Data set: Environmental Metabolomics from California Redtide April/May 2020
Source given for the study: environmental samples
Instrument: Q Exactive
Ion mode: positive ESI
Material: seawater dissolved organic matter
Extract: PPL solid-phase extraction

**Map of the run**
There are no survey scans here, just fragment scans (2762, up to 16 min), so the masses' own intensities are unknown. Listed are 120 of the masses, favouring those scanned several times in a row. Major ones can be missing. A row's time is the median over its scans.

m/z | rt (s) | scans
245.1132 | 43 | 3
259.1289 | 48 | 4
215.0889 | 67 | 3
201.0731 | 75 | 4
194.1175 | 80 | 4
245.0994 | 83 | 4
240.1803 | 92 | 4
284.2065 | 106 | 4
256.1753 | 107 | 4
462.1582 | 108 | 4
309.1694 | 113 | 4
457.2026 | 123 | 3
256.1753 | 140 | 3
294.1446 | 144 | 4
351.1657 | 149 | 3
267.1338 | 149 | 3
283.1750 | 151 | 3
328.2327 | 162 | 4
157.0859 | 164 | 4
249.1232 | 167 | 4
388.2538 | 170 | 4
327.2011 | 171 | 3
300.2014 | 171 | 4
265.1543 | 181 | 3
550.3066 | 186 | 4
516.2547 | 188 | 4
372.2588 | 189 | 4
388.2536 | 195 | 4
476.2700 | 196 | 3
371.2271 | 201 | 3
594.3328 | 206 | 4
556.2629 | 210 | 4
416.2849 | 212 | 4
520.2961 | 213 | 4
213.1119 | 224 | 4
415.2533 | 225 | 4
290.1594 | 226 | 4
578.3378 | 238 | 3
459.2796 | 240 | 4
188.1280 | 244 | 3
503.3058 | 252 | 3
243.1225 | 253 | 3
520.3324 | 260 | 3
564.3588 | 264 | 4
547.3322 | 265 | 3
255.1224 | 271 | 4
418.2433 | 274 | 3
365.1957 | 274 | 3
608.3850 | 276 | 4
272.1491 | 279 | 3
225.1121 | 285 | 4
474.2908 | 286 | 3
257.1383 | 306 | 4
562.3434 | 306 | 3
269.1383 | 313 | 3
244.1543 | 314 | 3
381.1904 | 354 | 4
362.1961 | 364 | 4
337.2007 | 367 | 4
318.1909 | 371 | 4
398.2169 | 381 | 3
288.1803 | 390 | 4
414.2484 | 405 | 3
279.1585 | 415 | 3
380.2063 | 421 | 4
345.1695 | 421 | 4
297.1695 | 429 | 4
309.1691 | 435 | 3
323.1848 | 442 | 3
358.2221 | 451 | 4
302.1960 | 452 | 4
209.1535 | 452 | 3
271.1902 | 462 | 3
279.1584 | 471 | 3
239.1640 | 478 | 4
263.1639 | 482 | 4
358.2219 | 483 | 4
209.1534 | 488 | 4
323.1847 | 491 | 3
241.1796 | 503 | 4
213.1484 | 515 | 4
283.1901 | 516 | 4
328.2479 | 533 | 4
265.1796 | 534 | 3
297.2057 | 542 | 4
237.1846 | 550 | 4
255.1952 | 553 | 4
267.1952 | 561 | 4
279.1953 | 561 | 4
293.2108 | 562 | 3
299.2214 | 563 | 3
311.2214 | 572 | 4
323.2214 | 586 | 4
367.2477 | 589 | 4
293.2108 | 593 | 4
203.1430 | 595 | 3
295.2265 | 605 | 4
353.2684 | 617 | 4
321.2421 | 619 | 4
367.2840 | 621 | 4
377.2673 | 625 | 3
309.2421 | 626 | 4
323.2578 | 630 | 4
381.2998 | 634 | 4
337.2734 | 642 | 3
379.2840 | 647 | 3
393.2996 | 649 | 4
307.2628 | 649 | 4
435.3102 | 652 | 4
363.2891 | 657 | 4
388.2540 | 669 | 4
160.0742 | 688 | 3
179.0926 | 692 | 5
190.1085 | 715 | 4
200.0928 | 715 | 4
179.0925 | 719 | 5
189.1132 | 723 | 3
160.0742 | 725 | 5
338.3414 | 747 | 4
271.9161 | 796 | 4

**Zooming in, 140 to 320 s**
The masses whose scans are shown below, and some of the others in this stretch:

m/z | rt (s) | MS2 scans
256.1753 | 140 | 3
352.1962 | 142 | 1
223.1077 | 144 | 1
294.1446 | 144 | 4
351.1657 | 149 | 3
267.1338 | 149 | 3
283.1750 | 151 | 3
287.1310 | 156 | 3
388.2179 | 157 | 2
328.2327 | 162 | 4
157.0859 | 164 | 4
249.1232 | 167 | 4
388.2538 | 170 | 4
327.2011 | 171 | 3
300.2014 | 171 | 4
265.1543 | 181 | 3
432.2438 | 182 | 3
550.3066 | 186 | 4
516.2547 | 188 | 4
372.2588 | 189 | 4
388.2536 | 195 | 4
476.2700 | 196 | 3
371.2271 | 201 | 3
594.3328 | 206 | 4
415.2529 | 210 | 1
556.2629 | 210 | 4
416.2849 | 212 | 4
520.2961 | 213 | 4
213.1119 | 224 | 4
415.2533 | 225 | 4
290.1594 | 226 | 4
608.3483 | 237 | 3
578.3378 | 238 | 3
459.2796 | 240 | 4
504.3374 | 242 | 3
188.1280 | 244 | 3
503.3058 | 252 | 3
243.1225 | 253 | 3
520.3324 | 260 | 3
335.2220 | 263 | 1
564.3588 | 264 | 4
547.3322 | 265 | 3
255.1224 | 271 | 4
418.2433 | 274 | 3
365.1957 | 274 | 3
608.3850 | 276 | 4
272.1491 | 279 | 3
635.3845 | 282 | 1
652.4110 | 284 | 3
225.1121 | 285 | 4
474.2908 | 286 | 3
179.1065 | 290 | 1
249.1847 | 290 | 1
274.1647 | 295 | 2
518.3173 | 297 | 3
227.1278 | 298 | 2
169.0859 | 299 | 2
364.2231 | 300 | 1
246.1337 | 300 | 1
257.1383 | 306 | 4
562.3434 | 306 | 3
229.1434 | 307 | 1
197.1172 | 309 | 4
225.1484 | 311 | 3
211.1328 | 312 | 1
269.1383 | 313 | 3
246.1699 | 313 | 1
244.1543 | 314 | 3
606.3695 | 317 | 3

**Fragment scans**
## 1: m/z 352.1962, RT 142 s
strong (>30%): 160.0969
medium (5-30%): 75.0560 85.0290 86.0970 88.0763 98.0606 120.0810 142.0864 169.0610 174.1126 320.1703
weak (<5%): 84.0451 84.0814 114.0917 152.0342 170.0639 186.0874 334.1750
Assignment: Ion C15H30NO8+, likely [M+H]+ of C15H29NO8; structure open. Confidence 0.93. Likely class: Organooxygen compounds.
Peak formulas, by exact mass: 320.1703: C14H26NO7+ (loss of CH4O); 174.1126: C8H16NO3+; 160.0969: C7H14NO3+; 142.0864: C7H12NO2+; 120.0810: C8H10N+; 114.0917: C6H12NO+; 98.0606: C5H8NO+; 88.0763: C4H10NO+; 86.0970: C5H12N+; 85.0290: C4H5O2+; 84.0451: C4H6NO+

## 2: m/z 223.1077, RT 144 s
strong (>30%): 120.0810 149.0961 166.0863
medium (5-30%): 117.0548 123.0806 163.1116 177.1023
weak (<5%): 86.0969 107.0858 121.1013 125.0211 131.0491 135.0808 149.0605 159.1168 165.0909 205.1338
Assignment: [M+H]+ of C11H14N2O3; a weak lead is Glycyl-phenylalanine, NCC(=O)NC(Cc1ccccc1)C(=O)O or something close to it. Confidence 0.52. Likely class: Carboxylic acids and derivatives.
Possible structures for C11H14N2O3 [M+H]+ (probability): Glycyl-phenylalanine, NCC(=O)NC(Cc1ccccc1)C(=O)O 37%; none of these 63%
Peak formulas, by exact mass: 177.1023: C10H13N2O+ (loss of CH2O2); 166.0863: C9H12NO2+ (loss of C2H3NO); 120.0810: C8H10N+; 117.0548: C5H9O3+

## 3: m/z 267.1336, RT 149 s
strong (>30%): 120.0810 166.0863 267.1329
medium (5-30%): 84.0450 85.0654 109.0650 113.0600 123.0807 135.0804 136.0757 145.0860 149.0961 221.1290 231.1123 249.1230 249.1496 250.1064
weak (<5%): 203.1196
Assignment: Ion C13H19N2O4+, likely [M+H]+ of C13H18N2O4; structure open. Confidence 0.99. Likely class: Carboxylic acids and derivatives.
Peak formulas, by exact mass: 267.1329: precursor; 249.1230: C13H17N2O3+ (loss of H2O); 231.1123: C13H15N2O2+ (loss of 2 H2O); 221.1290: C12H17N2O2+ (loss of CH2O2); 166.0863: C9H12NO2+; 145.0860: C7H13O3+; 136.0757: C8H10NO+; 120.0810: C8H10N+; 113.0600: C6H9O2+; 109.0650: C7H9O+; 85.0654: C5H9O+; 84.0450: C4H6NO+

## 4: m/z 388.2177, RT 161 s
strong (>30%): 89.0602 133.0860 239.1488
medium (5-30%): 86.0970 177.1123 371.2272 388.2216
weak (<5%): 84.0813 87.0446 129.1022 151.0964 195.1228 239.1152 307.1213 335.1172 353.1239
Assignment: Ion C15H34NO10+, likely [M+NH4]+ of C15H30O10; structure open. Confidence 0.93.
Peak formulas, by exact mass: 388.2216: precursor; 239.1488: C10H23O6+; 195.1228: C8H19O5+; 177.1123: C8H17O4+; 151.0964: C6H15O4+; 89.0602: C4H9O2+

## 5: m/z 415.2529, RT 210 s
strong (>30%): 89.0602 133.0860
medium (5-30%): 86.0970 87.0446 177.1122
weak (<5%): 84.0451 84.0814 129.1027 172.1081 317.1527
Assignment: Fragments with one fitting formula: 89.0602 C4H9O2+, 87.0446 C4H7O2+, 86.0970 C5H12N+. No formula scored well. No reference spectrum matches.

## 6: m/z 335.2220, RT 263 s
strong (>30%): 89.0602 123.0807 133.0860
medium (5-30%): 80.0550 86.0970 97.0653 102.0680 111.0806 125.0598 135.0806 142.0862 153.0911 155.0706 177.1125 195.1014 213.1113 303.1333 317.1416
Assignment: Fragments with one fitting formula: 155.0706 C8H11O3+, 142.0862 C7H12NO2+, 125.0598 C7H9O2+, 111.0806 C7H11O+, 97.0653 C6H9O+, 89.0602 C4H9O2+, 86.0970 C5H12N+. No formula scored well. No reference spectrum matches.

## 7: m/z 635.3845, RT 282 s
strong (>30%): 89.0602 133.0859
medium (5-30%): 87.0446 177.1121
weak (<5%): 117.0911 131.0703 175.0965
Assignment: Likely HO-PEG14-OH, OCCOCCOCCOCCOCCOCCOCCOCCOCCOCCOCCOCCOCCOCCO (C28H58O15, [M+H]+). Confidence 0.83. Likely class: Organooxygen compounds.
Possible structures for C28H58O15 [M+H]+ (probability): HO-PEG14-OH, OCCOCCOCCOCCOCCOCCOCCOCCOCCOCCOCCOCCOCCOCCO 83%; none of these 17%
Peak formulas, by exact mass: 177.1121: C8H17O4+; 131.0703: C6H11O3+; 89.0602: C4H9O2+; 87.0446: C4H7O2+

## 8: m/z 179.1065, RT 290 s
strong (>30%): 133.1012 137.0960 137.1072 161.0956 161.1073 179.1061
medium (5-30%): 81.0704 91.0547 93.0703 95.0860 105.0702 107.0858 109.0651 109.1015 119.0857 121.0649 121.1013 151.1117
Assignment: Ion formula C11H15O2+; adduct and structure open. Confidence 1.00.
Possible structures for C11H16O3 [M+H-H2O]+ (probability): Loliolide, CC1(C)CC(O)CC2(C)OC(=O)C=C12 12%; none of these 88%
Peak formulas, by exact mass: 179.1061: precursor; 161.0956: C11H13O+ (loss of H2O); 151.1117: C10H15O+ (loss of CO); 121.0649: C8H9O+ (loss of C3H6O); 119.0857: C9H11+ (loss of C2H4O2); 109.1015: C8H13+ (loss of C3H2O2); 109.0651: C7H9O+ (loss of C4H6O); 107.0858: C8H11+ (loss of C3H4O2); 105.0702: C8H9+ (loss of C3H6O2); 95.0860: C7H11+ (loss of C4H4O2); 93.0703: C7H9+ (loss of C4H6O2); 91.0547: C7H7+ (loss of C4H8O2); 81.0704: C6H9+ (loss of C5H6O2)

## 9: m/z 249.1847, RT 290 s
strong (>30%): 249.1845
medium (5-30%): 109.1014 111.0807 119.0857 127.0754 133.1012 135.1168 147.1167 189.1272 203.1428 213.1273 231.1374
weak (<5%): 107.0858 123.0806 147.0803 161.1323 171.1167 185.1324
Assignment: Ion formula C16H25O2+; adduct and structure open. Confidence 0.99.
Peak formulas, by exact mass: 249.1845: precursor; 203.1428: C14H19O+ (loss of C2H6O); 189.1272: C13H17O+ (loss of C3H8O); 185.1324: C14H17+; 171.1167: C13H15+; 161.1323: C12H17+ (loss of C4H8O2); 147.0803: C10H11O+; 127.0754: C7H11O2+; 119.0857: C9H11+; 111.0807: C7H11O+; 109.1014: C8H13+; 107.0858: C8H11+

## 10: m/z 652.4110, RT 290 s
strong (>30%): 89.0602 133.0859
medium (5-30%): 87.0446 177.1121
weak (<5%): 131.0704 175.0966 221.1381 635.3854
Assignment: Appears at about the same time as scan 7, and together they fit one molecule, C28H58O15, as [M+H]+ there and [M+NH4]+ here. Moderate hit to HO-PEG14-OH, OCCOCCOCCOCCOCCOCCOCCOCCOCCOCCOCCOCCOCCOCCO; C28H58O15 as [M+NH4]+. The formula is firmer than the structure.
Peak formulas, by exact mass: 635.3854: C28H59O15+ (loss of NH3); 221.1381: C10H21O5+; 177.1121: C8H17O4+; 175.0966: C8H15O4+; 131.0704: C6H11O3+; 89.0602: C4H9O2+; 87.0446: C4H7O2+

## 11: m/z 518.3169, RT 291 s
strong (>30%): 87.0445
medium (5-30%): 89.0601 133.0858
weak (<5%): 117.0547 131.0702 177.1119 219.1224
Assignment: Ion C22H48NO12+, likely [M+NH4]+ of C22H44O12; structure open. Confidence 1.00. Likely class: Carboxylic acids and derivatives.
Possible structures for C22H44O12 [M+NH4]+ (probability): CC(=O)OCCOCCOCCOCCOCCOCCOCCOCCOCCOCCO (in silico) 21%; COC(=O)CCOCCOCCOCCOCCOCCOCCOCCOCCOCCO 3%; none of these 76%
Peak formulas, by exact mass: 89.0601: C4H9O2+; 87.0445: C4H7O2+

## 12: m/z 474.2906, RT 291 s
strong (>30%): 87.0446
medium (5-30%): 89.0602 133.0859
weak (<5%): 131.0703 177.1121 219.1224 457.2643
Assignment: Ion C20H44NO11+, likely [M+NH4]+ of C20H40O11; structure open. Confidence 1.00. Likely class: Organooxygen compounds.
Possible structures for C20H40O11 [M+NH4]+ (probability): CC(=O)OCCOCCOCCOCCOCCOCCOCCOCCOCCO (in silico) 23%; none of these 77%
Peak formulas, by exact mass: 89.0602: C4H9O2+; 87.0446: C4H7O2+

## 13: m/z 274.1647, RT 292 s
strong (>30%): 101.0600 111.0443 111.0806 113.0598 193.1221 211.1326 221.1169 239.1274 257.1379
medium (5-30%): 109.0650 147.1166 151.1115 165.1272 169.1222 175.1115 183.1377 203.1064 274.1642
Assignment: Ion C13H24NO5+, likely [M+NH4]+ of C13H20O5; structure open. Confidence 0.99.
Possible structures for C13H20O5 [M+NH4]+ (probability): CC1CC(C)(C2OC(=O)C(C)C(O)C2C)OC1=O 37%; CC(=O)C1(C)CC2(O)CC(C)(C(C)=O)OC2(C)O1 8%; none of these 55%
Peak formulas, by exact mass: 274.1642: precursor; 257.1379: C13H21O5+ (loss of NH3); 239.1274: C13H19O4+ (loss of H2O + NH3); 221.1169: C13H17O3+ (loss of 2 H2O + NH3); 211.1326: C12H19O3+ (loss of CH5NO2); 203.1064: C13H15O2+; 193.1221: C12H17O2+; 183.1377: C11H19O2+ (loss of C2H5NO3); 175.1115: C12H15O+; 169.1222: C10H17O2+; 165.1272: C11H17O+; 151.1115: C10H15O+; 113.0598: C6H9O2+; 111.0806: C7H11O+; 111.0443: C6H7O2+; 109.0650: C7H9O+; 101.0600: C5H9O2+

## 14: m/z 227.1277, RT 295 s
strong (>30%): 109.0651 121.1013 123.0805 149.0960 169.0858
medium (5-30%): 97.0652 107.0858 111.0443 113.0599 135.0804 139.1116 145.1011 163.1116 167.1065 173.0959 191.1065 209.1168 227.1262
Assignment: Ion C12H19O4+, likely [M+H]+ of C12H18O4; structure open. Confidence 0.86.
Peak formulas, by exact mass: 227.1262: precursor; 209.1168: C12H17O3+ (loss of H2O); 191.1065: C12H15O2+ (loss of 2 H2O); 173.0959: C12H13O+ (loss of 3 H2O); 169.0858: C9H13O3+ (loss of C3H6O); 167.1065: C10H15O2+ (loss of C2H4O2); 163.1116: C11H15O+ (loss of CH2O2 + H2O); 145.1011: C11H13+; 139.1116: C9H15O+ (loss of C3H4O3); 113.0599: C6H9O2+; 111.0443: C6H7O2+; 109.0651: C7H9O+; 107.0858: C8H11+; 97.0652: C6H9O+

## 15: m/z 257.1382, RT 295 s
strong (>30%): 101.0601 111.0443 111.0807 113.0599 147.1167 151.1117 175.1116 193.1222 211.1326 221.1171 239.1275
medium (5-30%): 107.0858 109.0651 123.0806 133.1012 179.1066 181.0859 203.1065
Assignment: Ion formula C13H21O5+; adduct and structure open. Confidence 0.99.
Peak formulas, by exact mass: 239.1275: C13H19O4+ (loss of H2O); 221.1171: C13H17O3+ (loss of 2 H2O); 211.1326: C12H19O3+ (loss of CH2O2); 203.1065: C13H15O2+ (loss of 3 H2O); 193.1222: C12H17O2+ (loss of CH2O2 + H2O); 181.0859: C10H13O3+ (loss of C3H8O2); 179.1066: C11H15O2+ (loss of C2H6O3); 175.1116: C12H15O+; 151.1117: C10H15O+; 113.0599: C6H9O2+; 111.0807: C7H11O+; 111.0443: C6H7O2+; 109.0651: C7H9O+; 107.0858: C8H11+; 101.0601: C5H9O2+

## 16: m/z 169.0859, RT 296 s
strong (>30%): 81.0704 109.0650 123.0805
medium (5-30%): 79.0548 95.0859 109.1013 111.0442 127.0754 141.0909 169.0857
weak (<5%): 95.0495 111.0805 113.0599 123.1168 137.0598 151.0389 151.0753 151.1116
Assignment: Ion formula C9H13O3+; adduct and structure open. Confidence 1.00.
Peak formulas, by exact mass: 169.0857: precursor; 141.0909: C8H13O2+ (loss of CO); 127.0754: C7H11O2+ (loss of C2H2O); 111.0442: C6H7O2+ (loss of C3H6O); 109.0650: C7H9O+ (loss of C2H4O2); 95.0859: C7H11+ (loss of C2H2O3); 81.0704: C6H9+ (loss of C3H4O3); 79.0548: C6H7+ (loss of C3H6O3)

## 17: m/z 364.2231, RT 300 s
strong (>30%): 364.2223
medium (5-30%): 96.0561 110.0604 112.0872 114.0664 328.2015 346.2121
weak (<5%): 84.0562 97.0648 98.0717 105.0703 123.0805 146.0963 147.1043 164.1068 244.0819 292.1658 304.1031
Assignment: Ion C19H30N3O4+, likely [M+H]+ of C19H29N3O4; structure open. Confidence 0.85.
Peak formulas, by exact mass: 364.2223: precursor; 346.2121: C19H28N3O3+ (loss of H2O); 328.2015: C19H26N3O2+ (loss of 2 H2O); 292.1658: C15H22N3O3+ (loss of C4H8O); 164.1068: C10H14NO+; 147.1043: C10H13N+•; 146.0963: C10H12N+; 114.0664: C4H8N3O+; 112.0872: C5H10N3+; 110.0604: C6H8NO+; 105.0703: C8H9+; 98.0717: C4H8N3+; 97.0648: C6H9O+; 96.0561: C4H6N3+; 84.0562: C3H6N3+

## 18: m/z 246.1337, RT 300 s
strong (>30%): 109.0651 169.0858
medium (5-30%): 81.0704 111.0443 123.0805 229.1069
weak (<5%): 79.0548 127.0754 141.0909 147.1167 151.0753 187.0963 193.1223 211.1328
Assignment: Ion C11H20NO5+, likely [M+NH4]+ of C11H16O5; structure open. Confidence 0.98.
Peak formulas, by exact mass: 229.1069: C11H17O5+ (loss of NH3); 169.0858: C9H13O3+ (loss of C2H7NO2); 141.0909: C8H13O2+; 127.0754: C7H11O2+; 111.0443: C6H7O2+; 109.0651: C7H9O+; 81.0704: C6H9+

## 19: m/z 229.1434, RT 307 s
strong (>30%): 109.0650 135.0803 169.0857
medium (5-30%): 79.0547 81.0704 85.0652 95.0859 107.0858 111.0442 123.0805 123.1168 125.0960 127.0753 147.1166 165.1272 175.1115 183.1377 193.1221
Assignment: Ion C12H21O4+, likely [M+H]+ of C12H20O4; structure open. Confidence 0.97.
Peak formulas, by exact mass: 193.1221: C12H17O2+ (loss of 2 H2O); 183.1377: C11H19O2+ (loss of CH2O2); 175.1115: C12H15O+ (loss of 3 H2O); 169.0857: C9H13O3+ (loss of C3H8O); 165.1272: C11H17O+ (loss of CH2O2 + H2O); 127.0753: C7H11O2+; 125.0960: C8H13O+; 123.1168: C9H15+; 111.0442: C6H7O2+; 109.0650: C7H9O+; 107.0858: C8H11+; 95.0859: C7H11+; 85.0652: C5H9O+; 81.0704: C6H9+; 79.0547: C6H7+

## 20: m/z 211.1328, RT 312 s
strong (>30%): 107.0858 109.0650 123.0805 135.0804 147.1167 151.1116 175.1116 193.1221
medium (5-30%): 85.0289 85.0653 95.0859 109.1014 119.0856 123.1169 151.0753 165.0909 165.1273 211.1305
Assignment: Ion formula C12H19O3+; adduct and structure open. Confidence 1.00.
Peak formulas, by exact mass: 193.1221: C12H17O2+ (loss of H2O); 175.1116: C12H15O+ (loss of 2 H2O); 165.1273: C11H17O+ (loss of CH2O2); 165.0909: C10H13O2+ (loss of C2H6O); 151.1116: C10H15O+ (loss of C2H4O2); 151.0753: C9H11O2+ (loss of C3H8O); 123.1169: C9H15+ (loss of C3H4O3); 119.0856: C9H11+ (loss of C3H8O3); 109.1014: C8H13+; 109.0650: C7H9O+; 107.0858: C8H11+; 95.0859: C7H11+; 85.0653: C5H9O+; 85.0289: C4H5O2+

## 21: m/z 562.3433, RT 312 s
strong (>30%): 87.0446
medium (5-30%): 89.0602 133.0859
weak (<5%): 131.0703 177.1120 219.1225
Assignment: Ion C24H52NO13+, likely [M+NH4]+ of C24H48O13; structure open. Confidence 1.00. Likely class: Organooxygen compounds.
Possible structures for C24H48O13 [M+NH4]+ (probability): CC(=O)OCCOCCOCCOCCOCCOCCOCCOCCOCCOCCOCCO (in silico) 22%; none of these 78%
Peak formulas, by exact mass: 131.0703: C6H11O3+; 89.0602: C4H9O2+; 87.0446: C4H7O2+

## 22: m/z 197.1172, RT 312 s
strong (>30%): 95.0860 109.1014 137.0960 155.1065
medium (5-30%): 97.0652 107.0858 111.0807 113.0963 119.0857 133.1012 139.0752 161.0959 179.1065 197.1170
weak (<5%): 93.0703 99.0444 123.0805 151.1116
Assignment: Ion formula C11H17O3+; adduct and structure open. Confidence 0.99.
Peak formulas, by exact mass: 197.1170: precursor; 179.1065: C11H15O2+ (loss of H2O); 161.0959: C11H13O+ (loss of 2 H2O); 155.1065: C9H15O2+ (loss of C2H2O); 151.1116: C10H15O+ (loss of CH2O2); 139.0752: C8H11O2+ (loss of C3H6O); 119.0857: C9H11+ (loss of C2H6O3); 113.0963: C7H13O+ (loss of C4H4O2); 111.0807: C7H11O+ (loss of C4H6O2); 109.1014: C8H13+ (loss of C3H4O3); 107.0858: C8H11+ (loss of C3H6O3); 99.0444: C5H7O2+ (loss of C6H10O); 97.0652: C6H9O+; 95.0860: C7H11+; 93.0703: C7H9+

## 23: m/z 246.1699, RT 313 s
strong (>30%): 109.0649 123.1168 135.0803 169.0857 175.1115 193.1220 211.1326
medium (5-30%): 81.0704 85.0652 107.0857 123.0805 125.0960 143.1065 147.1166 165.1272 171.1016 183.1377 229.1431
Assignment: Ion C12H24NO4+, likely [M+NH4]+ of C12H20O4; structure open. Confidence 0.99.
Possible structures for C12H20O4 [M+NH4]+ (probability): 4-hydroxy-3,5-dimethyl-6-[(2S)-4-oxopentan-2-yl]oxan-2-one, CC(=O)CC(C)C1OC(=O)C(C)C(O)C1C 16%; none of these 84%
Peak formulas, by exact mass: 229.1431: C12H21O4+ (loss of NH3); 211.1326: C12H19O3+ (loss of H2O + NH3); 193.1220: C12H17O2+ (loss of 2 H2O + NH3); 183.1377: C11H19O2+ (loss of CH5NO2); 175.1115: C12H15O+; 171.1016: C9H15O3+ (loss of C3H9NO); 169.0857: C9H13O3+; 165.1272: C11H17O+; 143.1065: C8H15O2+; 125.0960: C8H13O+; 123.1168: C9H15+; 109.0649: C7H9O+; 107.0857: C8H11+; 85.0652: C5H9O+; 81.0704: C6H9+

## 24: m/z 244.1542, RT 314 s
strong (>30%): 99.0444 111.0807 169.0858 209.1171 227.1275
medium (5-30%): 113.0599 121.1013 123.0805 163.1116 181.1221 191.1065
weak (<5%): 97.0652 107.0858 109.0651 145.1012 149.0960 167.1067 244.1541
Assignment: Ion formula C12H22NO4+; adduct and structure open. Confidence 1.00.
Peak formulas, by exact mass: 244.1541: precursor; 227.1275: C12H19O4+ (loss of NH3); 209.1171: C12H17O3+ (loss of H2O + NH3); 191.1065: C12H15O2+ (loss of 2 H2O + NH3); 181.1221: C11H17O2+ (loss of CH5NO2); 169.0858: C9H13O3+ (loss of C3H9NO); 163.1116: C11H15O+; 113.0599: C6H9O2+; 111.0807: C7H11O+; 99.0444: C5H7O2+; 97.0652: C6H9O+

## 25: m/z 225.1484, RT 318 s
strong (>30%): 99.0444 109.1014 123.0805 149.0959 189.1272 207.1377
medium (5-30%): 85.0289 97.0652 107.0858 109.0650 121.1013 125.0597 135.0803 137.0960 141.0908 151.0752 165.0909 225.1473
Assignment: Ion formula C13H21O3+; adduct and structure open. Confidence 1.00.
Peak formulas, by exact mass: 225.1473: precursor; 207.1377: C13H19O2+ (loss of H2O); 189.1272: C13H17O+ (loss of 2 H2O); 165.0909: C10H13O2+ (loss of C3H8O); 151.0752: C9H11O2+ (loss of C4H10O); 141.0908: C8H13O2+ (loss of C5H8O); 125.0597: C7H9O2+; 109.1014: C8H13+; 109.0650: C7H9O+; 107.0858: C8H11+; 99.0444: C5H7O2+; 97.0652: C6H9O+; 85.0289: C4H5O2+

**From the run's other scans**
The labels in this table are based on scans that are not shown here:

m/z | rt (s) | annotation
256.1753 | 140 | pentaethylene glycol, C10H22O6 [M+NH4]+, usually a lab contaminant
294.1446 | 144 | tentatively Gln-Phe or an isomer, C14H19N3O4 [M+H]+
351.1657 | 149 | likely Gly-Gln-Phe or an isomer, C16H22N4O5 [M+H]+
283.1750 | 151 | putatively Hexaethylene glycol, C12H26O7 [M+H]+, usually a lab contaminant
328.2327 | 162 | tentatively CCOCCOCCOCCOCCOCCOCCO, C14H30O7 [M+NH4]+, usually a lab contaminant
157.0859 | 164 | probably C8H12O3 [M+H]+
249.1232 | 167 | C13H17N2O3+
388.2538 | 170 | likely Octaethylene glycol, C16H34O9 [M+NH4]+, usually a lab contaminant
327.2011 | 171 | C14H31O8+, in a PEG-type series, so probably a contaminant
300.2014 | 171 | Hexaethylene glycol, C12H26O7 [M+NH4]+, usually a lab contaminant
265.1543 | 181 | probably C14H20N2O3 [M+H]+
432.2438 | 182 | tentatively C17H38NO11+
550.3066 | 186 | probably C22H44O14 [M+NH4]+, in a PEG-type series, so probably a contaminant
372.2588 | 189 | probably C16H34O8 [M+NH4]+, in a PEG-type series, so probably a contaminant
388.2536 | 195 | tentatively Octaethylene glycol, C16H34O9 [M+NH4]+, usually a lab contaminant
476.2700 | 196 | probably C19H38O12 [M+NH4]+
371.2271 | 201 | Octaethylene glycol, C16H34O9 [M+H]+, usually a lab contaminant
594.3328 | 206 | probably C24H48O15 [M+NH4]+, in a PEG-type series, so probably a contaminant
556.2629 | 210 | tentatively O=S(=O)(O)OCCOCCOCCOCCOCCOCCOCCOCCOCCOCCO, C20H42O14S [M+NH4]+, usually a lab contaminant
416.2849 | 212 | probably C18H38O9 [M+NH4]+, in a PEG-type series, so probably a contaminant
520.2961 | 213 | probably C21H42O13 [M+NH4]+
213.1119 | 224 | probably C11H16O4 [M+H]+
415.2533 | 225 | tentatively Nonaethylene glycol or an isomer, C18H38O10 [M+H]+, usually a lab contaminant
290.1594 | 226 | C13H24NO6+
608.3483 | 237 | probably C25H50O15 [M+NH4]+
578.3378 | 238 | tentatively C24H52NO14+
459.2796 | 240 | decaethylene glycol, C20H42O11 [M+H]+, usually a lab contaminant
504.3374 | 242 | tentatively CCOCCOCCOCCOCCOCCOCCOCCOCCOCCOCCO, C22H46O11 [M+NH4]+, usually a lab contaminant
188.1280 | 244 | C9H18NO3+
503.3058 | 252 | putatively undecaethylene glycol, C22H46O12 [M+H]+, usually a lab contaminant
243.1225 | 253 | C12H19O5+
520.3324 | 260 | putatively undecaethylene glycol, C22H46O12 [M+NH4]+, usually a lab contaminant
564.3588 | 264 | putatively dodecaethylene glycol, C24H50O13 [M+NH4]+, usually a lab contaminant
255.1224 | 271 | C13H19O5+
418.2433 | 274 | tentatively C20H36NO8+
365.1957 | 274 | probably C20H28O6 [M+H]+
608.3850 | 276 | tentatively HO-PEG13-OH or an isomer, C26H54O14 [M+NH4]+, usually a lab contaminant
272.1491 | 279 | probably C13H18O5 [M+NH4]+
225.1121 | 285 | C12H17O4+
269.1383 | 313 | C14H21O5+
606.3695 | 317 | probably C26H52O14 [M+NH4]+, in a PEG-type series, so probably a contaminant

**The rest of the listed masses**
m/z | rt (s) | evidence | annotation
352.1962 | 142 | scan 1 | probably C15H29NO8 [M+H]+
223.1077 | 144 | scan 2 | tentatively Glycyl-phenylalanine or an isomer, C11H14N2O3 [M+H]+
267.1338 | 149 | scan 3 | probably C13H18N2O4 [M+H]+
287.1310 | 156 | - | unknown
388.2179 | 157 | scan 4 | probably C15H30O10 [M+NH4]+
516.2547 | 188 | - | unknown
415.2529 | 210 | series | likely a PEG-type polymer or detergent, one of a series 44.026 Da apart in neutral mass
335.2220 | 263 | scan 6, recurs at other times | unknown (perhaps background, or a peak's tail)
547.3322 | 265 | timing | probably [M+H]+ of the molecule that gives 564.3588 (putatively dodecaethylene glycol), usually a lab contaminant
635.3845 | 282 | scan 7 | likely HO-PEG14-OH, C28H58O15 [M+H]+, usually a lab contaminant
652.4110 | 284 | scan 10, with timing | probably [M+NH4]+ of the molecule that gives 635.3845 (likely HO-PEG14-OH), usually a lab contaminant
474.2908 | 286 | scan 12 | probably C20H40O11 [M+NH4]+, in a PEG-type series, so probably a contaminant
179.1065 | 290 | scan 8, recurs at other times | C11H15O2+ (perhaps background, or a peak's tail)
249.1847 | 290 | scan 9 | C16H25O2+
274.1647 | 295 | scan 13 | probably C13H20O5 [M+NH4]+
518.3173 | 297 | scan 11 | probably C22H44O12 [M+NH4]+, in a PEG-type series, so probably a contaminant
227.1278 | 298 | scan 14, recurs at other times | probably C12H18O4 [M+H]+ (perhaps background, or a peak's tail)
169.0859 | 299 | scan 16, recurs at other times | C9H13O3+ (perhaps background, or a peak's tail)
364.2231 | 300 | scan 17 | probably C19H29N3O4 [M+H]+
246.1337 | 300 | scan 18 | probably C11H16O5 [M+NH4]+
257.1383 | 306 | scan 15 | C13H21O5+
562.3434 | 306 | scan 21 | probably C24H48O13 [M+NH4]+, in a PEG-type series, so probably a contaminant
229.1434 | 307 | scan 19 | probably C12H20O4 [M+H]+
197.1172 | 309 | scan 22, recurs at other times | C11H17O3+ (perhaps background, or a peak's tail)
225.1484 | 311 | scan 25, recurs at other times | C13H21O3+ (perhaps background, or a peak's tail)
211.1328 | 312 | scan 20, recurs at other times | C12H19O3+ (perhaps background, or a peak's tail)
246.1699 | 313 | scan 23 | probably C12H20O4 [M+NH4]+
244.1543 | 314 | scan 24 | C12H22NO4+

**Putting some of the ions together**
- At 264 s, 2 masses probably come from one molecule, putatively dodecaethylene glycol (C24H50O13), usually a lab contaminant: 564.3588 [M+NH4]+ and 547.3322 [M+H]+.
- At 282 s, 2 masses probably come from one molecule, likely HO-PEG14-OH (C28H58O15), usually a lab contaminant: 635.3845 [M+H]+ and 652.4110 [M+NH4]+.